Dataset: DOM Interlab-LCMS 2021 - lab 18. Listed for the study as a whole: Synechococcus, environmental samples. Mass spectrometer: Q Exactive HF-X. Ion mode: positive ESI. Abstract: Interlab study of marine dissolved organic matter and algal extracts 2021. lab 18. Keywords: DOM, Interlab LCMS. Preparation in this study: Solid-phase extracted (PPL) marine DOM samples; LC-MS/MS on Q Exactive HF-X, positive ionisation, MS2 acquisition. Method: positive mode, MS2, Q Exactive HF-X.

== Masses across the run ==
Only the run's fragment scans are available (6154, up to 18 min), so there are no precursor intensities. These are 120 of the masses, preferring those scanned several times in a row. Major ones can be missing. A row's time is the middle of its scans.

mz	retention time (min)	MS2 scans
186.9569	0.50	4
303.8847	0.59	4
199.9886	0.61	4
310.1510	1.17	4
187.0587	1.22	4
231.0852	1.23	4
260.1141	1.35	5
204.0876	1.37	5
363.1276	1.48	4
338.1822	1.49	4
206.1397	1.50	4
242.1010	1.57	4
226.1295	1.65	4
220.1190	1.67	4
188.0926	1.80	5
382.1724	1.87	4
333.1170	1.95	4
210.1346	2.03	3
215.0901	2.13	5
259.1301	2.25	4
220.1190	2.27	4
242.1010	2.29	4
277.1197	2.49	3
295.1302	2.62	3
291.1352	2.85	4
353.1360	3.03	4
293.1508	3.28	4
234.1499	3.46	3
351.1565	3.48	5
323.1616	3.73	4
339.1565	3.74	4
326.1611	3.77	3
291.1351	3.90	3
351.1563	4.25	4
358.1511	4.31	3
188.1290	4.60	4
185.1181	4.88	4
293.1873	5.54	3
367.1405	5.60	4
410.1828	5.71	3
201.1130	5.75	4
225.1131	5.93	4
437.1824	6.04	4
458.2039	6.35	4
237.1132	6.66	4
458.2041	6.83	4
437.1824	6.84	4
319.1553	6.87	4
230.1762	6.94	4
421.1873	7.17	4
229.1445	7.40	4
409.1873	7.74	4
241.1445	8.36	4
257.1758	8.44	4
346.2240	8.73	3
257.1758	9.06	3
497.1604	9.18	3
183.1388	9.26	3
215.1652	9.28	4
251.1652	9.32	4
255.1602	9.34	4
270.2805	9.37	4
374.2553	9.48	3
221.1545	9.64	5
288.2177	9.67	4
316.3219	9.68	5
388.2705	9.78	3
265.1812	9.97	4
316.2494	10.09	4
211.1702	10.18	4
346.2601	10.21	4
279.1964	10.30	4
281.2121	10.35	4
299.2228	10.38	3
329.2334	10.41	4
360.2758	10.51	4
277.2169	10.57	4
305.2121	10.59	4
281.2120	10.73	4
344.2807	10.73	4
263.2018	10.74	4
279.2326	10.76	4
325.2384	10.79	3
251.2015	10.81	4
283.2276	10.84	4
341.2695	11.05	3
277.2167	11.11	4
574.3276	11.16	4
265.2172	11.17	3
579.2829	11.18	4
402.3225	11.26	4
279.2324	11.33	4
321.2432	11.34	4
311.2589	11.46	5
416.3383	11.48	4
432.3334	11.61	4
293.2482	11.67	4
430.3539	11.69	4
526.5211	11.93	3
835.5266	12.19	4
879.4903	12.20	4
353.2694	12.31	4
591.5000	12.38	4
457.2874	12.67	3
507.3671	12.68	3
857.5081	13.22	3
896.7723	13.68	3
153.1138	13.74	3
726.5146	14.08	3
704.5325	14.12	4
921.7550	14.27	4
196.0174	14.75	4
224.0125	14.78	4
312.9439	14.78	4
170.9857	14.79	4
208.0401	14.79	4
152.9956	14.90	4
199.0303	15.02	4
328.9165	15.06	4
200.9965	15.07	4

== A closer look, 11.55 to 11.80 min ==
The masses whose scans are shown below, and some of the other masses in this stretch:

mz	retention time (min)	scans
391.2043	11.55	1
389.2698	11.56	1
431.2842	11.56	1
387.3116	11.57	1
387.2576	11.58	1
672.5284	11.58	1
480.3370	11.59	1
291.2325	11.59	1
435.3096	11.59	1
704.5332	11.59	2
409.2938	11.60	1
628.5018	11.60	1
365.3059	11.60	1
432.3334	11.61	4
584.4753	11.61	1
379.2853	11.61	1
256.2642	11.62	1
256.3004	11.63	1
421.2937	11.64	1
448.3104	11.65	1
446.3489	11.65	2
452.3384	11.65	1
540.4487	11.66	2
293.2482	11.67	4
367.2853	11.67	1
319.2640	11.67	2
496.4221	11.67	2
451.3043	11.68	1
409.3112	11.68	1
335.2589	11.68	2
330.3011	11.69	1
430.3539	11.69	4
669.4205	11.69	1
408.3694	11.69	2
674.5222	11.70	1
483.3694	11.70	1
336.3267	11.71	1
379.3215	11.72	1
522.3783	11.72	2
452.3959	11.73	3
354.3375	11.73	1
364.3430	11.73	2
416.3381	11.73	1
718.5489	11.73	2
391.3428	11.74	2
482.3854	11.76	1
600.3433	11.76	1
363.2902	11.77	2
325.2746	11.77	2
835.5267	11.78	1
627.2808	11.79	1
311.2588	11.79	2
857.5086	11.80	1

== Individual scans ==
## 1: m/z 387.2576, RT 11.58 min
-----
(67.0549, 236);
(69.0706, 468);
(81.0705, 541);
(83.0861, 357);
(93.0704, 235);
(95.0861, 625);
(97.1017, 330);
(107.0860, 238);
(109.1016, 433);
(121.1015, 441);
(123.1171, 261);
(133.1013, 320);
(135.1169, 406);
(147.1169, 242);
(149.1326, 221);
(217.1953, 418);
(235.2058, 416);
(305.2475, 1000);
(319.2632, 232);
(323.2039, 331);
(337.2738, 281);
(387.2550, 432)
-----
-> Formula candidates: C21H39O4S+ 0.44. Fragments with one fitting formula: 149.1326 C11H17+, 147.1169 C11H15+, 135.1169 C10H15+, 133.1013 C10H13+, 123.1171 C9H15+, 109.1016 C8H13+, 107.0860 C8H11+, 97.1017 C7H13+, 95.0861 C7H11+, 93.0704 C7H9+, 83.0861 C6H11+, 81.0705 C6H9+, 69.0706 C5H9+, 67.0549 C5H7+.

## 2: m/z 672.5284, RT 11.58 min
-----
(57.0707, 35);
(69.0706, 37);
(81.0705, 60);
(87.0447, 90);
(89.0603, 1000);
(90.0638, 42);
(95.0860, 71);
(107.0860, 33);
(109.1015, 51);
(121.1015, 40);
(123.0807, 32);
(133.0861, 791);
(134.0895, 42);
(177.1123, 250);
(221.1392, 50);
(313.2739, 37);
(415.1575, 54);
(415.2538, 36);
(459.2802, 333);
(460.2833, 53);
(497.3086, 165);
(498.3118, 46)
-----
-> Likely formula C34H70O11 ([M+NH4]+, ion C34H74NO11+). Class: Organooxygen compounds.
Possible structures for C34H70O11 [M+NH4]+ (probability): CCCCCCCCCCCCCCOCCOCCOCCOCCOCCOCCOCCOCCOCCOCCO 0.28; CCCCCCCCCCCCC(C)OCCOCCOCCOCCOCCOCCOCCOCCOCCOCCO (in silico) 0.05; not listed 0.67
Peak assignments: 81.0705 C6H9+; 87.0447 C4H7O2+; 89.0603 C4H9O2+; 95.0860 C7H11+; 109.1015 C8H13+; 133.0861 C6H13O3+; 177.1123 C8H17O4+; 221.1392 C10H21O5+; 459.2802 C20H43O11+

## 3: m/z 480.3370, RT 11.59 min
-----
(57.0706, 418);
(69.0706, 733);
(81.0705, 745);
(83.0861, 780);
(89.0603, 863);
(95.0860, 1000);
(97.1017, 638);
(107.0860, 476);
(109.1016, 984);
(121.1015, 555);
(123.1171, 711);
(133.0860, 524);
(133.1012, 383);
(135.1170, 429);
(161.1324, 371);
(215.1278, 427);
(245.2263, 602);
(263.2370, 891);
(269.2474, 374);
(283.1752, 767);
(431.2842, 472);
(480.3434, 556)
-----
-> Likely formula C24H46O6S ([M+NH4]+, ion C24H50NO6S+).
Peak assignments: 57.0706 C4H9+; 69.0706 C5H9+; 81.0705 C6H9+; 83.0861 C6H11+; 95.0860 C7H11+; 97.1017 C7H13+; 107.0860 C8H11+; 109.1016 C8H13+; 123.1171 C9H15+; 133.1012 C10H13+; 135.1170 C10H15+; 161.1324 C12H17+; 215.1278 C11H19O4+; 245.2263 C18H29+; 263.2370 C18H31O+; 269.2474 C17H33O2+; 431.2842 C23H43O5S+

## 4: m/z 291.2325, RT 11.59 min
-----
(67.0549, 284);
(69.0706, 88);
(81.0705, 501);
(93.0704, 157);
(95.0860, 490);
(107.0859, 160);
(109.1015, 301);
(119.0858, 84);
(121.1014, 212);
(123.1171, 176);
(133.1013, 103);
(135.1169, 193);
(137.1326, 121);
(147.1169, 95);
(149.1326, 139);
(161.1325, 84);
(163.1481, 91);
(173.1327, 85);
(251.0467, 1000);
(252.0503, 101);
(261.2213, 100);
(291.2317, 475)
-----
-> Composition C19H31O2+; not identified further.
Peak assignments: 67.0549 C5H7+; 69.0706 C5H9+; 81.0705 C6H9+; 93.0704 C7H9+; 95.0860 C7H11+; 107.0859 C8H11+; 109.1015 C8H13+; 119.0858 C9H11+; 123.1171 C9H15+; 133.1013 C10H13+; 135.1169 C10H15+; 137.1326 C10H17+; 147.1169 C11H15+; 149.1326 C11H17+; 161.1325 C12H17+; 163.1481 C12H19+; 173.1327 C13H17+; 261.2213 C18H29O+ (CH2O lost); 291.2317 C19H31O2+ precursor

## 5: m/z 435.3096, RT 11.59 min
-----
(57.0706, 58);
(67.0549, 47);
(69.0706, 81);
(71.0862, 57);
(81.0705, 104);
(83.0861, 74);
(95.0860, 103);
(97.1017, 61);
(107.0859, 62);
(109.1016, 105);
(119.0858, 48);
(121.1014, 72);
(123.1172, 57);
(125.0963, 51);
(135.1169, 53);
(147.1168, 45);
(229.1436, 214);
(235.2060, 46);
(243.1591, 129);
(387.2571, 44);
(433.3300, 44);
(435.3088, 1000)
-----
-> Likely formula C24H44O5 ([M+Na]+, ion C24H44NaO5+). This ion alone may not settle the call.
Peak assignments: 57.0706 C4H9+; 67.0549 C5H7+; 69.0706 C5H9+; 71.0862 C5H11+; 81.0705 C6H9+; 83.0861 C6H11+; 95.0860 C7H11+; 97.1017 C7H13+; 107.0859 C8H11+; 109.1016 C8H13+; 119.0858 C9H11+; 123.1172 C9H15+; 125.0963 C8H13O+; 135.1169 C10H15+; 147.1168 C11H15+; 229.1436 C12H21O4+; 235.2060 C16H27O+; 243.1591 C13H23O4+; 435.3088 C24H44NaO5+ precursor

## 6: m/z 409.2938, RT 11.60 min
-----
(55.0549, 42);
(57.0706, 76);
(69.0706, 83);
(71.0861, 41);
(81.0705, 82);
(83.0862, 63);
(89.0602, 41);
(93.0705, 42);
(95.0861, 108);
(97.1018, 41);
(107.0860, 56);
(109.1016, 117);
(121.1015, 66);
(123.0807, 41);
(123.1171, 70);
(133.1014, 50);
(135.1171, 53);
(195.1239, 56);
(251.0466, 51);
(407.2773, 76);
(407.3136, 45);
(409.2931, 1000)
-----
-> Fragments with one fitting formula: 135.1171 C10H15+, 133.1014 C10H13+, 123.1171 C9H15+, 109.1016 C8H13+, 107.0860 C8H11+, 97.1018 C7H13+, 95.0861 C7H11+, 93.0705 C7H9+, 89.0602 C4H9O2+, 83.0862 C6H11+, 81.0705 C6H9+, 71.0861 C5H11+, 69.0706 C5H9+, 57.0706 C4H9+, 55.0549 C4H7+.

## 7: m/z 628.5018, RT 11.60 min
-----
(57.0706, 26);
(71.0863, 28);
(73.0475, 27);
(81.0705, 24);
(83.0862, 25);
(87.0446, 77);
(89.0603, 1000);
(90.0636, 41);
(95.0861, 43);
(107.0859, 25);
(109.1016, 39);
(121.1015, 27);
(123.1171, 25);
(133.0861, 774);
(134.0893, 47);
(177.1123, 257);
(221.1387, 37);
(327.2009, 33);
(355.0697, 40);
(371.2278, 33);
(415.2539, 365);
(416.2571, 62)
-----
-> [M+NH4]+ of C32H66O10; a weak lead is CCCCCCCCCCCCCCOCCOCCOCCOCCOCCOCCOCCOCCOCCO or something close to it. Class: Organooxygen compounds.
Peak assignments: 87.0446 C4H7O2+; 89.0603 C4H9O2+; 95.0861 C7H11+; 133.0861 C6H13O3+; 177.1123 C8H17O4+; 415.2539 C18H39O10+

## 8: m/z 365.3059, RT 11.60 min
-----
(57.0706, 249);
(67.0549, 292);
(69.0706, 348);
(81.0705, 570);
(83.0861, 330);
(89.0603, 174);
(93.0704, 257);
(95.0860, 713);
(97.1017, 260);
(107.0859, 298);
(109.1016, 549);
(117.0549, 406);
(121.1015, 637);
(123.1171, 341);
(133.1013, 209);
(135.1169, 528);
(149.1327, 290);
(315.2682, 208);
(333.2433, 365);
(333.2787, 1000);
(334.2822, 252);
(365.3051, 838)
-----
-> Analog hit: FA 18:1;O methyl ester | [M+H-H2O]+ | delta +70.0419 | +C4H6O. 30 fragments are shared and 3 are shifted. That gives C23H41O3+. The scaffold is a hypothesis.
Peak assignments: 57.0706 C4H9+; 67.0549 C5H7+; 69.0706 C5H9+; 81.0705 C6H9+; 83.0861 C6H11+; 93.0704 C7H9+; 95.0860 C7H11+; 97.1017 C7H13+; 107.0859 C8H11+; 109.1016 C8H13+; 123.1171 C9H15+; 133.1013 C10H13+; 135.1169 C10H15+; 149.1327 C11H17+; 315.2682 C22H35O+; 333.2787 C22H37O2+ (CH4O lost); 365.3051 C23H41O3+ precursor

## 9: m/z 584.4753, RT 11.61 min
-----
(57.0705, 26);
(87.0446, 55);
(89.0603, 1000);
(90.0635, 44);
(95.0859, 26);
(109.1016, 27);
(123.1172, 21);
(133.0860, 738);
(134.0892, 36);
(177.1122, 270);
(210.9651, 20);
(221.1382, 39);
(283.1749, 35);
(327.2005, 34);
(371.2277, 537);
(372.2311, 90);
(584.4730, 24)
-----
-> [M+NH4]+ of C30H62O9; a weak lead is CCCCCCCCCCCCCCOCCOCCOCCOCCOCCOCCOCCOCCO or something close to it. Class: Organooxygen compounds.
Peak assignments: 87.0446 C4H7O2+; 89.0603 C4H9O2+; 133.0860 C6H13O3+; 177.1122 C8H17O4+; 371.2277 C16H35O9+; 584.4730 C30H66NO9+ precursor

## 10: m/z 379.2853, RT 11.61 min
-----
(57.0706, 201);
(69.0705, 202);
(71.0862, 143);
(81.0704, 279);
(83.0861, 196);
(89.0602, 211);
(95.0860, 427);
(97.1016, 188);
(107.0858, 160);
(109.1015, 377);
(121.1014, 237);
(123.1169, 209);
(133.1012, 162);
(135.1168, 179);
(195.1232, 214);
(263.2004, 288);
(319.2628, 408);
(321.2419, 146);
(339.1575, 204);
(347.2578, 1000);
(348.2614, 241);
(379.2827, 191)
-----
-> Likely formula C23H38O4 ([M+H]+, ion C23H39O4+).
Peak assignments: 57.0706 C4H9+; 69.0705 C5H9+; 71.0862 C5H11+; 81.0704 C6H9+; 83.0861 C6H11+; 95.0860 C7H11+; 97.1016 C7H13+; 107.0858 C8H11+; 109.1015 C8H13+; 123.1169 C9H15+; 133.1012 C10H13+; 135.1168 C10H15+; 263.2004 C17H27O2+; 319.2628 C21H35O2+ (C2H4O2 lost); 321.2419 C20H33O3+ (C3H6O lost); 347.2578 C22H35O3+ (CH4O lost); 379.2827 C23H39O4+ precursor

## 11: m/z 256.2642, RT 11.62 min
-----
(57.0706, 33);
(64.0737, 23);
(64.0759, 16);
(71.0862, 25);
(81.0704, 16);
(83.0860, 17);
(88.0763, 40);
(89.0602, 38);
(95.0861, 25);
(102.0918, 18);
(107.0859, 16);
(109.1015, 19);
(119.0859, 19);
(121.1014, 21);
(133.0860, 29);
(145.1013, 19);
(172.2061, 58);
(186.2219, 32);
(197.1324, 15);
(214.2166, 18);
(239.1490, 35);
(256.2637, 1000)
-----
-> Likely formula C16H33NO ([M+H]+, ion C16H34NO+).
Peak assignments: 57.0706 C4H9+; 71.0862 C5H11+; 81.0704 C6H9+; 83.0860 C6H11+; 88.0763 C4H10NO+; 95.0861 C7H11+; 102.0918 C5H12NO+; 107.0859 C8H11+; 109.1015 C8H13+; 172.2061 C11H26N+ (C5H8O lost); 186.2219 C12H28N+ (C4H6O lost); 214.2166 C13H28NO+ (C3H6 lost); 256.2637 C16H34NO+ precursor

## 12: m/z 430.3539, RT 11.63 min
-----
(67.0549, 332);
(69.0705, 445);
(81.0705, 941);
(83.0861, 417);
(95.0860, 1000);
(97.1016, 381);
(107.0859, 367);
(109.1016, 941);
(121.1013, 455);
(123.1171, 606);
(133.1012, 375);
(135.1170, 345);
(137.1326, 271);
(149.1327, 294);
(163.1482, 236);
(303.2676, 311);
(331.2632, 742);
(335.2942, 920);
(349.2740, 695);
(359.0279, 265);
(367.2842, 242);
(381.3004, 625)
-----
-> Likely formula C24H44O5 ([M+NH4]+, ion C24H48NO5+).
Peak assignments: 67.0549 C5H7+; 69.0705 C5H9+; 81.0705 C6H9+; 83.0861 C6H11+; 95.0860 C7H11+; 97.1016 C7H13+; 107.0859 C8H11+; 109.1016 C8H13+; 123.1171 C9H15+; 133.1012 C10H13+; 135.1170 C10H15+; 137.1326 C10H17+; 149.1327 C11H17+; 163.1482 C12H19+; 303.2676 C21H35O+; 331.2632 C22H35O2+; 335.2942 C22H39O2+; 349.2740 C22H37O3+; 367.2842 C22H39O4+; 381.3004 C23H41O4+

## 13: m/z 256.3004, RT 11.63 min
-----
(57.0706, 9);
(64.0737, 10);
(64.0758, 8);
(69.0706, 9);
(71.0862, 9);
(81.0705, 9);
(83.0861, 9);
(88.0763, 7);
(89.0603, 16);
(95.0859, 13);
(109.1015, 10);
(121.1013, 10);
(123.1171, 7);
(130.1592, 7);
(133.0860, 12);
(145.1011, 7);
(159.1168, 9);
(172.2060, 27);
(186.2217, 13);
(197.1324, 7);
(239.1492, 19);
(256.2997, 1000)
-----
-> Composition C17H38N+; not identified further.

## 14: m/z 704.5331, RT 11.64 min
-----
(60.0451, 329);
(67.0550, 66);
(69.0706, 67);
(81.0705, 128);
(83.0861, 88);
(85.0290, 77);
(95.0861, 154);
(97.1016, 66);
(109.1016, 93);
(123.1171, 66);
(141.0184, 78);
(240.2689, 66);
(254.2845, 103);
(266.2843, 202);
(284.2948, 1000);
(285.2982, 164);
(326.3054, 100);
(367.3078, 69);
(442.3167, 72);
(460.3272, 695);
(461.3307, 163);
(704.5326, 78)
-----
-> [M+H]+ of C38H73NO10; a weak lead is Alpha-Galactouronosylceramide II, CCCCCCCCCCCCCCCC(O)C(COC1OC(C(=O)O)C(O)C(O)C1O)NC(=O)C(O)CCCCCCCCCCCC or something close to it.
Peak assignments: 60.0451 C2H6NO+; 67.0550 C5H7+; 69.0706 C5H9+; 81.0705 C6H9+; 83.0861 C6H11+; 85.0290 C4H5O2+; 95.0861 C7H11+; 97.1016 C7H13+; 109.1016 C8H13+; 123.1171 C9H15+; 141.0184 C6H5O4+; 240.2689 C16H34N+; 254.2845 C17H36N+; 266.2843 C18H36N+; 284.2948 C18H38NO+; 326.3054 C20H40NO2+; 442.3167 C24H44NO6+; 460.3272 C24H46NO7+; 704.5326 C38H74NO10+ precursor

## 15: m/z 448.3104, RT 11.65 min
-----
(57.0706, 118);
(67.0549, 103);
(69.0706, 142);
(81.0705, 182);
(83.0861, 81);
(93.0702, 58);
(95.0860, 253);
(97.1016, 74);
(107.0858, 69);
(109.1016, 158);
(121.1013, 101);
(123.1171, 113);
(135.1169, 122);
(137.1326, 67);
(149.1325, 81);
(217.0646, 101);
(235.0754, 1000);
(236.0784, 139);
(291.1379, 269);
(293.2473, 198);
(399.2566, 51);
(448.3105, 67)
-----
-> Fragments with one fitting formula: 149.1325 C11H17+, 137.1326 C10H17+, 135.1169 C10H15+, 123.1171 C9H15+, 109.1016 C8H13+, 107.0858 C8H11+, 97.1016 C7H13+, 95.0860 C7H11+, 93.0702 C7H9+, 83.0861 C6H11+, 81.0705 C6H9+, 69.0706 C5H9+, 67.0549 C5H7+, 57.0706 C4H9+.

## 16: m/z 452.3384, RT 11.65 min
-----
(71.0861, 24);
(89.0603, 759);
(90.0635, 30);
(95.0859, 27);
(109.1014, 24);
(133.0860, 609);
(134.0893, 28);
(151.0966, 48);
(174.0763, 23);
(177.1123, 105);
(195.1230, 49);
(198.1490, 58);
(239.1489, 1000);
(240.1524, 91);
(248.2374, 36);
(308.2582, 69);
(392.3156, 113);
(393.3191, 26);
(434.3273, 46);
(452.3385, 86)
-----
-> Best ion formula, uncertain: C26H46NO5+. This scan alone may not settle the call.
Peak assignments: 151.0966 C6H15O4+; 195.1230 C8H19O5+; 198.1490 C11H20NO2+; 308.2582 C19H34NO2+; 392.3156 C24H42NO3+ (C2H4O2 lost); 434.3273 C26H44NO4+ (H2O lost); 452.3385 C26H46NO5+ precursor

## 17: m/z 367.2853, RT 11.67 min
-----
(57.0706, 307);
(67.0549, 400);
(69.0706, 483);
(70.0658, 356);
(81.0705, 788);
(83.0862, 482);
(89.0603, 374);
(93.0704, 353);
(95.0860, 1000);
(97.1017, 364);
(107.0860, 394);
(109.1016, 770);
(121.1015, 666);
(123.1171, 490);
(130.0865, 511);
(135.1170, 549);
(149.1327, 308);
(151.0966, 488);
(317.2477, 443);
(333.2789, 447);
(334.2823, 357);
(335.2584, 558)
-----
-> Neutral losses: CH4O to 335.2584. Fragments with one fitting formula: 149.1327 C11H17+, 135.1170 C10H15+, 123.1171 C9H15+, 109.1016 C8H13+, 107.0860 C8H11+, 97.1017 C7H13+, 95.0860 C7H11+, 93.0704 C7H9+, 89.0603 C4H9O2+, 83.0862 C6H11+, 81.0705 C6H9+, 70.0658 C4H8N+, 69.0706 C5H9+, 67.0549 C5H7+, 57.0706 C4H9+.

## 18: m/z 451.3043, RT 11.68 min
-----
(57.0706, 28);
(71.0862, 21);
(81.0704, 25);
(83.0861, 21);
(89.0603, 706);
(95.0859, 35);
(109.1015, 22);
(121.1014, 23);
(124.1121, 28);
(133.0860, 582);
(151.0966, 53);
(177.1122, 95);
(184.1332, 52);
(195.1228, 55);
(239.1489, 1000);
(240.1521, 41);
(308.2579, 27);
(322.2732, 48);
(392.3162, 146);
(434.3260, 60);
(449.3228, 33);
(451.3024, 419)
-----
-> Likely formula C24H44O6 ([M+Na]+, ion C24H44NaO6+). This ion alone may not settle the call.
Peak assignments: 151.0966 C6H15O4+; 195.1228 C8H19O5+; 239.1489 C10H23O6+; 451.3024 C24H44NaO6+ precursor

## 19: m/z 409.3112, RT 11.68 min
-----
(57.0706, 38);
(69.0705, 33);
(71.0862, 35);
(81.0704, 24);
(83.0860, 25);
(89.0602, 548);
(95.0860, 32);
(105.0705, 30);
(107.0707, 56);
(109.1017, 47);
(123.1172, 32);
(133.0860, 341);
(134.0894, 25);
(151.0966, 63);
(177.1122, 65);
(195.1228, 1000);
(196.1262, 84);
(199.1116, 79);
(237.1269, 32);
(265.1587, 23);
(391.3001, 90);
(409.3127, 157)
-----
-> Fragments with one fitting formula: 107.0707 C4H11O3+, 89.0602 C4H9O2+.

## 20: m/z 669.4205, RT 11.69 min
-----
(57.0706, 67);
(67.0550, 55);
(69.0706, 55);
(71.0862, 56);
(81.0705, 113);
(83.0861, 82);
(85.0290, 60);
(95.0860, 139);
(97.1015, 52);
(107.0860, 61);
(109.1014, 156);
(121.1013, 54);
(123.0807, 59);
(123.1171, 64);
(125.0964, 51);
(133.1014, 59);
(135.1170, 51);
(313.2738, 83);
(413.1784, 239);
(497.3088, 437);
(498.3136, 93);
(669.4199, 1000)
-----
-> Likely formula C34H62O11 ([M+Na]+, ion C34H62NaO11+).
Peak assignments: 57.0706 C4H9+; 67.0550 C5H7+; 69.0706 C5H9+; 71.0862 C5H11+; 81.0705 C6H9+; 83.0861 C6H11+; 85.0290 C4H5O2+; 95.0860 C7H11+; 97.1015 C7H13+; 107.0860 C8H11+; 109.1014 C8H13+; 123.0807 C8H11O+; 123.1171 C9H15+; 125.0964 C8H13O+; 133.1014 C10H13+; 135.1170 C10H15+; 313.2738 C19H37O3+; 413.1784 C18H30NaO9+; 497.3088 C25H46NaO8+; 669.4199 C34H62NaO11+ precursor

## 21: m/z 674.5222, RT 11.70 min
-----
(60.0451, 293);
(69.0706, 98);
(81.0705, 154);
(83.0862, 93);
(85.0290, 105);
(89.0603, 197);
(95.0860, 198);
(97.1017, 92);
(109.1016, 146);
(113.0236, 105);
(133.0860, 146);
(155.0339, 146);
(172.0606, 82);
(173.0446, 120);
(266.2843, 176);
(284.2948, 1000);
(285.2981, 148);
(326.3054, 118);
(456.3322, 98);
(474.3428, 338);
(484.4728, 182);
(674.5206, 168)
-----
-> Best ion formula, uncertain: C37H72NO9+.
Peak assignments: 60.0451 C2H6NO+; 69.0706 C5H9+; 81.0705 C6H9+; 83.0862 C6H11+; 85.0290 C4H5O2+; 95.0860 C7H11+; 97.1017 C7H13+; 109.1016 C8H13+; 113.0236 C5H5O3+; 155.0339 C7H7O4+; 172.0606 C7H10NO4+; 173.0446 C7H9O5+; 266.2843 C18H36N+; 284.2948 C18H38NO+; 326.3054 C20H40NO2+; 456.3322 C25H46NO6+; 474.3428 C25H48NO7+; 484.4728 C30H62NO3+; 674.5206 C37H72NO9+ precursor

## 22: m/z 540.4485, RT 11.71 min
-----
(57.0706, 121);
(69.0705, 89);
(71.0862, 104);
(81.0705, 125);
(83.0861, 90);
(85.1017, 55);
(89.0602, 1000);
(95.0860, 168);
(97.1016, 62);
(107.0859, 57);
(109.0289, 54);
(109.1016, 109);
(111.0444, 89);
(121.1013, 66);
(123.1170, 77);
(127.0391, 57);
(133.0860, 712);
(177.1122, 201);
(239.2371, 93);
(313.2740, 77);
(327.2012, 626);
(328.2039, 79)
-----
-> [M+NH4]+ of C28H58O8; a weak lead is CCCCCCCCCCCCCCOCCOCCOCCOCCOCCOCCOCCO or something close to it.
Peak assignments: 57.0706 C4H9+; 69.0705 C5H9+; 71.0862 C5H11+; 81.0705 C6H9+; 83.0861 C6H11+; 85.1017 C6H13+; 95.0860 C7H11+; 97.1016 C7H13+; 107.0859 C8H11+; 109.0289 C6H5O2+; 109.1016 C8H13+; 111.0444 C6H7O2+; 123.1170 C9H15+; 127.0391 C6H7O3+; 239.2371 C16H31O+; 327.2012 C14H31O8+

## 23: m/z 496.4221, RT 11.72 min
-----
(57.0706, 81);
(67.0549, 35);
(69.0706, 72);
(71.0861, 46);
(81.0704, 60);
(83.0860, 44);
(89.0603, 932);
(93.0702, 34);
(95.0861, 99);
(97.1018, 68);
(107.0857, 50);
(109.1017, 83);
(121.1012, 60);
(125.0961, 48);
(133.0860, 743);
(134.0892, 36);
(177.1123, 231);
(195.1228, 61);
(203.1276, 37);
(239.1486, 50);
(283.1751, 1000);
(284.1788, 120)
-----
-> Likely formula C26H54O7 ([M+NH4]+, ion C26H58NO7+).
Peak assignments: 57.0706 C4H9+; 69.0706 C5H9+; 71.0861 C5H11+; 81.0704 C6H9+; 83.0860 C6H11+; 95.0861 C7H11+; 97.1018 C7H13+; 107.0857 C8H11+; 109.1017 C8H13+; 125.0961 C8H13O+; 195.1228 C8H19O5+; 239.1486 C10H23O6+; 283.1751 C12H27O7+

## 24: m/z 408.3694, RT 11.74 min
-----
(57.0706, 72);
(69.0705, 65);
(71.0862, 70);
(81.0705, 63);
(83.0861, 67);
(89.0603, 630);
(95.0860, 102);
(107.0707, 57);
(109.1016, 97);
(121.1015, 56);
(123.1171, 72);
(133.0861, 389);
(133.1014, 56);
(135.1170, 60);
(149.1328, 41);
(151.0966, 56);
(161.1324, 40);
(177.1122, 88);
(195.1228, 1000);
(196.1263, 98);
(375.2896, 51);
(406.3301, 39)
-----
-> [M+NH4]+ of C22H46O5; a weak lead is 2-[2-[2-(2-tetradecoxyethoxy)ethoxy]ethoxy]ethanol, CCCCCCCCCCCCCCOCCOCCOCCOCCO or something close to it. Class: Organooxygen compounds. This scan alone may not settle the call.
Peak assignments: 57.0706 C4H9+; 69.0705 C5H9+; 71.0862 C5H11+; 81.0705 C6H9+; 83.0861 C6H11+; 95.0860 C7H11+; 107.0707 C4H11O3+; 109.1016 C8H13+; 123.1171 C9H15+; 133.1014 C10H13+; 135.1170 C10H15+; 149.1328 C11H17+; 151.0966 C6H15O4+; 195.1228 C8H19O5+

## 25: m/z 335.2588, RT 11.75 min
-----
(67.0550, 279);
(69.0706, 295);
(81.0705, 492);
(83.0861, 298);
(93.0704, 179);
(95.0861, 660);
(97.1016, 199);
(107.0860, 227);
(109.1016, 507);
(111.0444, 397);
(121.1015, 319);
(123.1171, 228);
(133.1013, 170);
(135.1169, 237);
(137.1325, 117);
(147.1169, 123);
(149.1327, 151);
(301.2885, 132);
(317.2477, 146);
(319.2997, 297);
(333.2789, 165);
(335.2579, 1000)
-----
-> Composition C21H35O3+; not identified further. May be an in-source fragment.
Peak assignments: 67.0550 C5H7+; 69.0706 C5H9+; 81.0705 C6H9+; 83.0861 C6H11+; 93.0704 C7H9+; 95.0861 C7H11+; 97.1016 C7H13+; 107.0860 C8H11+; 109.1016 C8H13+; 111.0444 C6H7O2+; 123.1171 C9H15+; 133.1013 C10H13+; 135.1169 C10H15+; 137.1325 C10H17+; 147.1169 C11H15+; 149.1327 C11H17+; 317.2477 C21H33O2+ (H2O lost); 335.2579 C21H35O3+ precursor

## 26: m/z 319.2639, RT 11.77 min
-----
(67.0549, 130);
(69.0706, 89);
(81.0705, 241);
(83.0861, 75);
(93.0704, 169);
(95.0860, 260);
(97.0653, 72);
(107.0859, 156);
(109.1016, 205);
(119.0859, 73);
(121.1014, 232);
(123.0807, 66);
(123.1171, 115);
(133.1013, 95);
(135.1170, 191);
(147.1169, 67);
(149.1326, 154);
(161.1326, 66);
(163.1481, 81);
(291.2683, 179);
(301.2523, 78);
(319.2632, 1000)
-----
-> Composition C21H35O2+; not identified further.
Peak assignments: 67.0549 C5H7+; 69.0706 C5H9+; 81.0705 C6H9+; 83.0861 C6H11+; 93.0704 C7H9+; 95.0860 C7H11+; 97.0653 C6H9O+; 107.0859 C8H11+; 109.1016 C8H13+; 119.0859 C9H11+; 123.0807 C8H11O+; 123.1171 C9H15+; 133.1013 C10H13+; 135.1170 C10H15+; 147.1169 C11H15+; 149.1326 C11H17+; 161.1326 C12H17+; 163.1481 C12H19+; 291.2683 C20H35O+ (CO lost); 301.2523 C21H33O+ (H2O lost); 319.2632 C21H35O2+ precursor

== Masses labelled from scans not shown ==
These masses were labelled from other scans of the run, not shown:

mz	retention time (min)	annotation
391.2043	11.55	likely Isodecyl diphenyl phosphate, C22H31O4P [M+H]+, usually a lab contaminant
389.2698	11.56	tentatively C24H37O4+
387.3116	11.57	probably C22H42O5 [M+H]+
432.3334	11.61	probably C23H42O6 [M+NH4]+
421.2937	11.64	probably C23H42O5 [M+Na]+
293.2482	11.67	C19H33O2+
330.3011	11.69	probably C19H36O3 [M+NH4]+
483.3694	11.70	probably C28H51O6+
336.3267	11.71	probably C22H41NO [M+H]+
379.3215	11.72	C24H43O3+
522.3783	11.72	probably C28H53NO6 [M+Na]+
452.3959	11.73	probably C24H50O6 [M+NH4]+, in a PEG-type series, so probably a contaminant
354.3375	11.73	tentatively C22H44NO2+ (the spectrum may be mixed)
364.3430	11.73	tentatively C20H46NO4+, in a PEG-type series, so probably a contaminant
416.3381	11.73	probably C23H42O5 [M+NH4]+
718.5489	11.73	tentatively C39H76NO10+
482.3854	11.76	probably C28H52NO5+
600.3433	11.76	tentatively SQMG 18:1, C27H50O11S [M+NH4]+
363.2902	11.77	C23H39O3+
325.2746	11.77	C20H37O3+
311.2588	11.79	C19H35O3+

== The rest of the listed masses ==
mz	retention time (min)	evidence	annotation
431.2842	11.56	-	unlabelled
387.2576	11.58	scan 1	unlabelled
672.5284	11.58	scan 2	probably C34H70O11 [M+NH4]+, in a PEG-type series, so probably a contaminant
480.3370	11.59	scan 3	probably C24H46O6S [M+NH4]+
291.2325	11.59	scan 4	C19H31O2+
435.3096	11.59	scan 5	probably C24H44O5 [M+Na]+
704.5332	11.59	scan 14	tentatively Alpha-Galactouronosylceramide II or an isomer, C38H73NO10 [M+H]+
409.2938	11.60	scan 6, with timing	probably [M+Na]+ of the molecule that gives 387.3116 (C22H42O5)
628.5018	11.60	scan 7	tentatively CCCCCCCCCCCCCCOCCOCCOCCOCCOCCOCCOCCOCCOCCO or an isomer, C32H66O10 [M+NH4]+, usually a lab contaminant
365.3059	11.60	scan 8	C23H41O3+
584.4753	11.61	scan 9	tentatively CCCCCCCCCCCCCCOCCOCCOCCOCCOCCOCCOCCOCCO or an isomer, C30H62O9 [M+NH4]+, usually a lab contaminant
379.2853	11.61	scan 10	probably C23H38O4 [M+H]+
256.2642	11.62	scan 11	probably C16H33NO [M+H]+
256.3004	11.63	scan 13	probably C17H38N+
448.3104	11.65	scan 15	unlabelled
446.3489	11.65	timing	probably [M+NH4]+ of the molecule that gives 451.3043 (C24H44O6)
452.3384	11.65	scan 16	tentatively C26H46NO5+
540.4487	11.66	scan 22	tentatively CCCCCCCCCCCCCCOCCOCCOCCOCCOCCOCCOCCO or an isomer, C28H58O8 [M+NH4]+, usually a lab contaminant
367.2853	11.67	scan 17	unlabelled
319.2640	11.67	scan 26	C21H35O2+
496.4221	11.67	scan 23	probably C26H54O7 [M+NH4]+, in a PEG-type series, so probably a contaminant
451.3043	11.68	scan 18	probably C24H44O6 [M+Na]+
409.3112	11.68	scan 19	unlabelled
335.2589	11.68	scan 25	probably C21H35O3+
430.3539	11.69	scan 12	probably C24H44O5 [M+NH4]+
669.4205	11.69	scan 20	probably C34H62O11 [M+Na]+
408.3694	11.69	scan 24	tentatively 2-[2-[2-(2-tetradecoxyethoxy)ethoxy]ethoxy]ethanol or an isomer, C22H46O5 [M+NH4]+, usually a lab contaminant
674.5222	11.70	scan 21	tentatively C37H72NO9+
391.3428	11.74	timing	probably [M+H]+ of the molecule that gives 408.3694 (C22H46O5), usually a lab contaminant
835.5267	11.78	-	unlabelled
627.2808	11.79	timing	probably [M+2Na-H]+ of the molecule that gives 600.3433 (tentatively SQMG 18:1)
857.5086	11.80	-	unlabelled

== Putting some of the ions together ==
- At 11.57 min, 2 masses probably come from one molecule, C22H42O5: 387.3116 [M+H]+ and 409.2938 [M+Na]+.
- At 11.68 min, 2 masses probably come from one molecule, C24H44O6: 451.3043 [M+Na]+ and 446.3489 [M+NH4]+.
- At 11.69 min, 2 masses probably come from one molecule, tentatively 2-[2-[2-(2-tetradecoxyethoxy)ethoxy]ethoxy]ethanol or an isomer (C22H46O5), usually a lab contaminant: 408.3694 [M+NH4]+ and 391.3428 [M+H]+.
- At 11.76 min, 2 masses probably come from one molecule, tentatively SQMG 18:1 (C27H50O11S): 600.3433 [M+NH4]+ and 627.2808 [M+2Na-H]+.